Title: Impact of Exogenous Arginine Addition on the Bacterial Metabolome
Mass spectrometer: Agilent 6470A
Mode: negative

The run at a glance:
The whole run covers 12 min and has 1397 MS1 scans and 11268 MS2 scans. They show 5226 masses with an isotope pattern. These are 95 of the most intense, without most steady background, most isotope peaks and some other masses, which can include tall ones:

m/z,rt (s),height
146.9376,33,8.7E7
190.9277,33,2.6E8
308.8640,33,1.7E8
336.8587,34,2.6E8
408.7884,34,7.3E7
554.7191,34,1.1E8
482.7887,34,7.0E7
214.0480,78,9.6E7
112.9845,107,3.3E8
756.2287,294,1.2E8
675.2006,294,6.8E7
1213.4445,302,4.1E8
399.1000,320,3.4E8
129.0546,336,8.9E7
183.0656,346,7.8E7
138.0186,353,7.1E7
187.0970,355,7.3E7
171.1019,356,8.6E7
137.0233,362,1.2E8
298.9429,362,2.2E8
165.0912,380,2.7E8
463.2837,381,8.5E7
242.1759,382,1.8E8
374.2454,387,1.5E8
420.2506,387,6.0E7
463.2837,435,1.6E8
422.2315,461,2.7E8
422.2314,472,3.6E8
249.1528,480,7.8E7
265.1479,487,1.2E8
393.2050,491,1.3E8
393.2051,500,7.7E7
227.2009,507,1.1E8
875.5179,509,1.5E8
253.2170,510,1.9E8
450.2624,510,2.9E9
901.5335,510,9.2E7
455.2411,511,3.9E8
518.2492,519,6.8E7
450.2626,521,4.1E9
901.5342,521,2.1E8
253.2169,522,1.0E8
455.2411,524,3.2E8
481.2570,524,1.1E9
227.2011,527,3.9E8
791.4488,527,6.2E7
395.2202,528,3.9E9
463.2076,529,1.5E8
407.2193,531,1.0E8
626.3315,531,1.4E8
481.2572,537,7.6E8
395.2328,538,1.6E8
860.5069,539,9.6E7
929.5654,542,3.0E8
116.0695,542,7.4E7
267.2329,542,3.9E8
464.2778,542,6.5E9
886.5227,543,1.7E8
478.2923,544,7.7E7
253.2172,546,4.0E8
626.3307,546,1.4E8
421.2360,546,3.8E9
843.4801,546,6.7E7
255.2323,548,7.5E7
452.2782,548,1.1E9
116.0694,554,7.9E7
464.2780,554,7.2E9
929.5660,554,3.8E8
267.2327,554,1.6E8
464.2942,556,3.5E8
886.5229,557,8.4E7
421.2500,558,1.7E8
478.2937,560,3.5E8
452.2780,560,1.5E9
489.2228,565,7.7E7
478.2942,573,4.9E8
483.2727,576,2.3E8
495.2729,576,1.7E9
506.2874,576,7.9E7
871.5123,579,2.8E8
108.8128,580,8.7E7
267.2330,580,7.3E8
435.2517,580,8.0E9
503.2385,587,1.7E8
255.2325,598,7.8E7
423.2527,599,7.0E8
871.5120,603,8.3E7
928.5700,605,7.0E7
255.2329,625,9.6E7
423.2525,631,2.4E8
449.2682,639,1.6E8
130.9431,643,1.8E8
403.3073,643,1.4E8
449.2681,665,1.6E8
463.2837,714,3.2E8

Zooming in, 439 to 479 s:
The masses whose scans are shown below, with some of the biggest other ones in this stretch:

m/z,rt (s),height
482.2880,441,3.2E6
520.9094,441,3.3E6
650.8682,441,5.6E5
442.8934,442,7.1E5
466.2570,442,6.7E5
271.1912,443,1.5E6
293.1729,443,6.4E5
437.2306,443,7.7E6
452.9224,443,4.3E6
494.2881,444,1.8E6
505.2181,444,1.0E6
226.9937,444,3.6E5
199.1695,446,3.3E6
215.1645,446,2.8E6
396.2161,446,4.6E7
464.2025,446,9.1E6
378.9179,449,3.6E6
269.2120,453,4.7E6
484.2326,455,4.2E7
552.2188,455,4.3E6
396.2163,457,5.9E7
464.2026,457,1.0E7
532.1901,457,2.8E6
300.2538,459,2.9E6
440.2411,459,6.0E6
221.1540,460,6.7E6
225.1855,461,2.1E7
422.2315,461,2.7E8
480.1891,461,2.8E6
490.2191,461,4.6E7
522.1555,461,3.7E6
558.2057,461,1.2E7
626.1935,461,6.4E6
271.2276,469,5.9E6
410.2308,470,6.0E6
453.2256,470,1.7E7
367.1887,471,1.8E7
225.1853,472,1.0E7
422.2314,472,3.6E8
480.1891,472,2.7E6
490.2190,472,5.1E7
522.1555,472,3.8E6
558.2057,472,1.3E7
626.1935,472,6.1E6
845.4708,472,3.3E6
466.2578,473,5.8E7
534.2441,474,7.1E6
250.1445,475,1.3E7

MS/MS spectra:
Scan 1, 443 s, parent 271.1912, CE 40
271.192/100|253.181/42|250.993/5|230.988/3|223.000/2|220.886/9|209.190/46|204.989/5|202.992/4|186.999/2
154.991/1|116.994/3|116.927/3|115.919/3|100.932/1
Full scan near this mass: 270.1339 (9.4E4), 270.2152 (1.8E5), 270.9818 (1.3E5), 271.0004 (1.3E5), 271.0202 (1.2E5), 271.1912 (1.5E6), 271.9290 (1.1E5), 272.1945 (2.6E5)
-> Tentatively the lipid FA 15:1;O2 (C15H28O4, [M-H]-). Estimated probability 0.61.
Fragment ions: 209.190: C14H25O- | 253.181: C15H25O3- | 271.192: C15H27O4- precursor

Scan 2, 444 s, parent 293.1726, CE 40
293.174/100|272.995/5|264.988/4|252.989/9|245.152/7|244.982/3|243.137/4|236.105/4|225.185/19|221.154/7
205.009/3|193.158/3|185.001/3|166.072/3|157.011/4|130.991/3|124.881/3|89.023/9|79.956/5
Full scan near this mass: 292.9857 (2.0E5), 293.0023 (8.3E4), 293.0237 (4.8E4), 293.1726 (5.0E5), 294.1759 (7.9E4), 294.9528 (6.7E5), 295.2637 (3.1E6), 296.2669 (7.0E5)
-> Comes out with scan 1, and together they fit one molecule, C15H28O4, as [M-H]- there and [M+Na-2H]- here. So this ion is probably C15H26NaO4-.

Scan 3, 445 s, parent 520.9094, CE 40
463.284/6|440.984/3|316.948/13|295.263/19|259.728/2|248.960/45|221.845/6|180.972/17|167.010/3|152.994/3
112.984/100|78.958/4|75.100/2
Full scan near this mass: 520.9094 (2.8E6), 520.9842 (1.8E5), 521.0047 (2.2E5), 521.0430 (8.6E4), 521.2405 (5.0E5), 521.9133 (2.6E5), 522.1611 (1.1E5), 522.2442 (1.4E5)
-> Likely inorganic or metal-containing ion. Estimated probability 0.80.

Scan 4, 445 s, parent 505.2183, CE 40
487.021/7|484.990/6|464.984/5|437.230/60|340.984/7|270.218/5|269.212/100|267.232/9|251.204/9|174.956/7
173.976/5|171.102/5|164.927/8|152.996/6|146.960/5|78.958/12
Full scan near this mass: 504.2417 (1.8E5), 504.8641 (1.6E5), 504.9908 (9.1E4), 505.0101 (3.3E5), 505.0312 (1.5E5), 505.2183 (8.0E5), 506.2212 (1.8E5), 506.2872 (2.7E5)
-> Ion formula probably C21H39NaO10P-. This ion alone may not settle the call. Estimated probability 0.65. The spectrum may be mixed.
Fragment ions: 78.958: O3P- | 171.102: C9H15O3- | 267.232: C17H31O2- | 269.212: C16H29O3- | 437.230: C20H38O8P-

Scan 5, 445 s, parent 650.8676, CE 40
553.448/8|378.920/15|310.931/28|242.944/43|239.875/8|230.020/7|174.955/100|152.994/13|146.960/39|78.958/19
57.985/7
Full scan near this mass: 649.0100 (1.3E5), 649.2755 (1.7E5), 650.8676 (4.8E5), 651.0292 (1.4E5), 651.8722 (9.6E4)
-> Likely inorganic or metal-containing ion. Estimated probability 0.80.

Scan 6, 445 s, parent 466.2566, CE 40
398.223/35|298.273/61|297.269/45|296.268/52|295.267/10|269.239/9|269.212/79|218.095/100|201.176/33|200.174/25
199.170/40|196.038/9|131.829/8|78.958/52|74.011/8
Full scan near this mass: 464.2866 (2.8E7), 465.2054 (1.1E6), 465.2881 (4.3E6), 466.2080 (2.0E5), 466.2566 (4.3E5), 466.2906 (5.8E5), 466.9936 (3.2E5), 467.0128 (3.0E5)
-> Ion formula probably C21H41NO8P-. Estimated probability 0.82. Class: Glycerophospholipids. The spectrum may be mixed.
Fragment ions: 78.958: O3P- | 199.170: C12H23O2- | 269.212: C16H29O3- | 298.273: C18H36NO2-

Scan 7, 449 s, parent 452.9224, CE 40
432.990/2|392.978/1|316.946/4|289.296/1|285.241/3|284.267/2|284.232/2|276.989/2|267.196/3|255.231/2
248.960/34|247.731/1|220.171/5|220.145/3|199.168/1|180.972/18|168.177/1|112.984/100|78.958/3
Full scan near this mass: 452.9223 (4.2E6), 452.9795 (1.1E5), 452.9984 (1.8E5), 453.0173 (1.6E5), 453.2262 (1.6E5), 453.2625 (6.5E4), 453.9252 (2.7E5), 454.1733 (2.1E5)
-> Likely inorganic or metal-containing ion. Estimated probability 0.80.

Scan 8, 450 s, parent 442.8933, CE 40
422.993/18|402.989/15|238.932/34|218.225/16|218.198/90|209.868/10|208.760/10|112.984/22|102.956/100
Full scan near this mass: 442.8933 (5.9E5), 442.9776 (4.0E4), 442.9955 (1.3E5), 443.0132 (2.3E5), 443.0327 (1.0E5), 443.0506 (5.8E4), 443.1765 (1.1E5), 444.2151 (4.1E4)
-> Likely inorganic or metal-containing ion. Estimated probability 0.80. The spectrum may be mixed.

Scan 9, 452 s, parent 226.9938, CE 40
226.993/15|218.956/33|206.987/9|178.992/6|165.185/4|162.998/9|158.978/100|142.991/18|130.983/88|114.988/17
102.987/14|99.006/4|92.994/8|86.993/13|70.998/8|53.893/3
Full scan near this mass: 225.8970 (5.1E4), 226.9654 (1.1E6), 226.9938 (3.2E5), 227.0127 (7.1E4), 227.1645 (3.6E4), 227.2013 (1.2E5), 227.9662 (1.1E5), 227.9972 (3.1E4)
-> Ion formula probably C5H2F7O2-. This spectrum alone may not be enough to confirm it. Much of the strong signal is not assigned to this ion. The spectrum may be mixed.

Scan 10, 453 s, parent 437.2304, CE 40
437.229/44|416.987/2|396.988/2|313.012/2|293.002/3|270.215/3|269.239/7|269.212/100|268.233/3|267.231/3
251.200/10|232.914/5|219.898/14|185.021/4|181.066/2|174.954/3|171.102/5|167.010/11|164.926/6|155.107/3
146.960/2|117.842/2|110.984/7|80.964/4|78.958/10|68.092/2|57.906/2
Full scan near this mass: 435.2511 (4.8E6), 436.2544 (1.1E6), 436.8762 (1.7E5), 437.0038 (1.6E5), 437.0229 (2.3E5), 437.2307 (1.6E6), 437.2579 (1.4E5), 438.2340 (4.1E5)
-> Ion formula probably C20H38O8P-. Estimated probability 0.71.
Fragment ions: 78.958: O3P- | 110.984: CH4O4P- | 167.010: C4H8O5P- | 171.102: C9H15O3- | 185.021: C4H10O6P- | 251.200: C16H27O2- | 269.212: C16H29O3- | 437.229: C20H38O8P- precursor

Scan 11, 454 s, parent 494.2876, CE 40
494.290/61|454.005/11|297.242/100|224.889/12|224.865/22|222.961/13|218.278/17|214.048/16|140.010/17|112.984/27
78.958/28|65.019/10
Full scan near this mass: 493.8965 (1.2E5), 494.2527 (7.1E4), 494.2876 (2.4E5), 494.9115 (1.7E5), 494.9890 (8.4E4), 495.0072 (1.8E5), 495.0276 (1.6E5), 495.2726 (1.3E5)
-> Tentatively the lipid PE 18:0 (C23H46NO8P, [M-H]-). Estimated probability 0.52. The spectrum may be mixed.
Fragment ions: 78.958: O3P- | 140.010: C6H4O4-• | 214.048: C5H13NO6P- | 297.242: C18H33O3- | 494.290: C23H45NO8P- precursor

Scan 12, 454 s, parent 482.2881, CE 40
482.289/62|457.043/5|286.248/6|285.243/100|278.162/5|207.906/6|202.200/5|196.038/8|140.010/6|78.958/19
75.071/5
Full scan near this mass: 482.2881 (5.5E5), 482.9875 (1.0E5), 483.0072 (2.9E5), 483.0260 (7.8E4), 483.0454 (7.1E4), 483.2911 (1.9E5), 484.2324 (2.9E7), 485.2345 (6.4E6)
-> Tentatively the lipid LPE 17:0;O (C22H46NO8P, [M-H]-). Estimated probability 0.69.
Fragment ions: 78.958: O3P- | 140.010: C2H7NO4P- | 285.243: C17H33O3- | 482.289: C22H45NO8P- precursor

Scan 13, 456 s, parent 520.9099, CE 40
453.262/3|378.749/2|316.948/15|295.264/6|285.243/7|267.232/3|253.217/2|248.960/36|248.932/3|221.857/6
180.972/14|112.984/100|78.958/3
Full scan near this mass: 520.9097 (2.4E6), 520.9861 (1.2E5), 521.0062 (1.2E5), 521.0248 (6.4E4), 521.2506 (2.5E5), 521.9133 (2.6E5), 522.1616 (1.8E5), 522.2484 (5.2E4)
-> Likely inorganic or metal-containing ion. Estimated probability 0.80.

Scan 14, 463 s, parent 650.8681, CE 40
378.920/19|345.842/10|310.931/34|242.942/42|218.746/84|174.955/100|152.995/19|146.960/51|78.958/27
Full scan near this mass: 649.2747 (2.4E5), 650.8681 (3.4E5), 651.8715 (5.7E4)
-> Likely inorganic or metal-containing ion. Estimated probability 0.80.

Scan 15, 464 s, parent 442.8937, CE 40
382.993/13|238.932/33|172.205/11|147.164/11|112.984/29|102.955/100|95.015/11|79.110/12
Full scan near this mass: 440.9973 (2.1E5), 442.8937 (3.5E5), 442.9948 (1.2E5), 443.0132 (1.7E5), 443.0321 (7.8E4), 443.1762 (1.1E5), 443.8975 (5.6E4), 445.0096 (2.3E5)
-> Likely inorganic or metal-containing ion. Estimated probability 0.80. The spectrum may be mixed.

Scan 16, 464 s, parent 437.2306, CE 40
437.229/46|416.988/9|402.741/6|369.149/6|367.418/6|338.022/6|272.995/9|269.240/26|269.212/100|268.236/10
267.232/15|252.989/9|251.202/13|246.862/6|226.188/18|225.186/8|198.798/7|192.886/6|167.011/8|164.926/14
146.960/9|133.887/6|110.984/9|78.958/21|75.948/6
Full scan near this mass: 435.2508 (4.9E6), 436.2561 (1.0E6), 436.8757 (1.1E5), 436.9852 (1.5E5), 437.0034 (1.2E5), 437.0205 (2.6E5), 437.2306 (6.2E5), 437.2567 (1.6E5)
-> Ion formula probably C20H38O8P-. This scan alone may not settle the call. Estimated probability 0.70. The spectrum may be mixed.
Fragment ions: 78.958: O3P- | 110.984: CH4O4P- | 167.011: C4H8O5P- | 225.186: C14H25O2- | 251.202: C16H27O2- | 267.232: C17H31O2- | 269.212: C16H29O3- | 437.229: C20H38O8P- precursor

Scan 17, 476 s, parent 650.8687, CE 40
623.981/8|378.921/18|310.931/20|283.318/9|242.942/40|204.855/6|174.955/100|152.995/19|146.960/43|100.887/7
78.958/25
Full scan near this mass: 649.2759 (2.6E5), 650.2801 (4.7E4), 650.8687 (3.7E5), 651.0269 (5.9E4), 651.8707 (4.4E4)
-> Likely inorganic or metal-containing ion. Estimated probability 0.80.

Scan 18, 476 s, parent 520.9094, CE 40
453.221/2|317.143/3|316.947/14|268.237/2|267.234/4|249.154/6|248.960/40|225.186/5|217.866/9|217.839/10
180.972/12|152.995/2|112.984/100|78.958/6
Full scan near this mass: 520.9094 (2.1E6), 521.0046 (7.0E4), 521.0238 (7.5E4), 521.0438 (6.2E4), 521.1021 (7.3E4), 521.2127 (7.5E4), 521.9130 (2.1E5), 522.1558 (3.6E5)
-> Likely inorganic or metal-containing ion. Estimated probability 0.80.

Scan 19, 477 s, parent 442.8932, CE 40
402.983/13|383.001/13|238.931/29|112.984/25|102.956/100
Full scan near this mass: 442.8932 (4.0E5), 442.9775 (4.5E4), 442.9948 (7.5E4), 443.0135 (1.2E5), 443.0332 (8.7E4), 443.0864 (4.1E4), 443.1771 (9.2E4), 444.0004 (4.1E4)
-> Likely inorganic or metal-containing ion. Estimated probability 0.80. The spectrum may be mixed.

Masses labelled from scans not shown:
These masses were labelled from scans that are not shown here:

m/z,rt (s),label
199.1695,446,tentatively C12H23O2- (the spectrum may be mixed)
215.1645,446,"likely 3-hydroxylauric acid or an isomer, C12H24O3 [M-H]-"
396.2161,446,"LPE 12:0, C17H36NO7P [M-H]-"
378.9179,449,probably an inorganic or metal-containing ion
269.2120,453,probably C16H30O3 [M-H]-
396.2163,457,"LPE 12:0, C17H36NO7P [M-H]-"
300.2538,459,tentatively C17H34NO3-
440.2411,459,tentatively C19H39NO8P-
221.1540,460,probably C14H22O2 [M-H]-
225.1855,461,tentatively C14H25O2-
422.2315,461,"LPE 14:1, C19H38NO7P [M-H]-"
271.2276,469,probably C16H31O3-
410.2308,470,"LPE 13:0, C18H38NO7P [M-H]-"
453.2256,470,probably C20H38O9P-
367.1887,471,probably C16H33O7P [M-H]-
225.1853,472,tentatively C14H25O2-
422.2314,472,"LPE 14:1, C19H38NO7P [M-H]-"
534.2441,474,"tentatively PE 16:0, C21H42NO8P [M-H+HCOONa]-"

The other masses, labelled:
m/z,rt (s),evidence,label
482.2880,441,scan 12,"tentatively LPE 17:0;O, C22H46NO8P [M-H]-"
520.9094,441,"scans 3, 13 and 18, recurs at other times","probably an inorganic or metal-containing ion (perhaps background, or a peak's tail)"
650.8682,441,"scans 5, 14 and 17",probably an inorganic or metal-containing ion
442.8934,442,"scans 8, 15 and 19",probably an inorganic or metal-containing ion
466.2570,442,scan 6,tentatively C21H41NO8P- (the spectrum may be mixed)
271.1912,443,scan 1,"tentatively FA 15:1;O2, C15H28O4 [M-H]-"
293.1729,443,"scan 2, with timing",probably [M+Na-2H]- of the molecule that gives 271.1912 (tentatively FA 15:1;O2)
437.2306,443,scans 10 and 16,tentatively C20H38O8P-
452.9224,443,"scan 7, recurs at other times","probably an inorganic or metal-containing ion (perhaps background, or a peak's tail)"
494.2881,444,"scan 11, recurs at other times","tentatively PE 18:0, C23H46NO8P [M-H]- (the spectrum may be mixed) (perhaps background, or a peak's tail)"
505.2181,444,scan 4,tentatively C21H39NaO10P- (the spectrum may be mixed)
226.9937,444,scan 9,tentatively C5H2F7O2- (the spectrum may be mixed)
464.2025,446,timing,probably [M-H+HCOONa]- of the molecule that gives 396.2161 (LPE 12:0)
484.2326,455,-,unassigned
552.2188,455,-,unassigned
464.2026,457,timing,probably [M-H+HCOONa]- of the molecule that gives 396.2163 (LPE 12:0)
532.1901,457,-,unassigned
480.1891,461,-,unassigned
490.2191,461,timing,probably [M-H+HCOONa]- of the molecule that gives 422.2315 (LPE 14:1)
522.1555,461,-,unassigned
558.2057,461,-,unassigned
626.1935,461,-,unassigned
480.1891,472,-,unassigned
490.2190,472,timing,probably [M-H+HCOONa]- of the molecule that gives 422.2314 (LPE 14:1)
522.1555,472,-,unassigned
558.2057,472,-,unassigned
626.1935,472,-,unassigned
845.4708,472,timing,probably [2M-H]- of the molecule that gives 422.2314 (LPE 14:1)
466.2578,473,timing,probably [M-H]- of the molecule that gives 534.2441 (tentatively PE 16:0)
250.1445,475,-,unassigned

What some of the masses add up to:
- At 443 s, 2 masses probably come from one molecule, tentatively FA 15:1;O2 (C15H28O4): 271.1912 [M-H]- and 293.1729 [M+Na-2H]-.
- At 446 s, 2 masses probably come from one molecule, LPE 12:0 (C17H36NO7P): 396.2161 [M-H]- and 464.2025 [M-H+HCOONa]-.
- At 457 s, 2 masses probably come from one molecule, LPE 12:0 (C17H36NO7P): 396.2163 [M-H]- and 464.2026 [M-H+HCOONa]-.
- At 461 s, 2 masses probably come from one molecule, LPE 14:1 (C19H38NO7P): 422.2315 [M-H]- and 490.2191 [M-H+HCOONa]-.
- At 472 s, 3 masses probably come from one molecule, LPE 14:1 (C19H38NO7P): 422.2314 [M-H]-, 490.2190 [M-H+HCOONa]- and 845.4708 [2M-H]-.
- At 474 s, 2 masses probably come from one molecule, tentatively PE 16:0 (C21H42NO8P): 534.2441 [M-H+HCOONa]- and 466.2578 [M-H]-.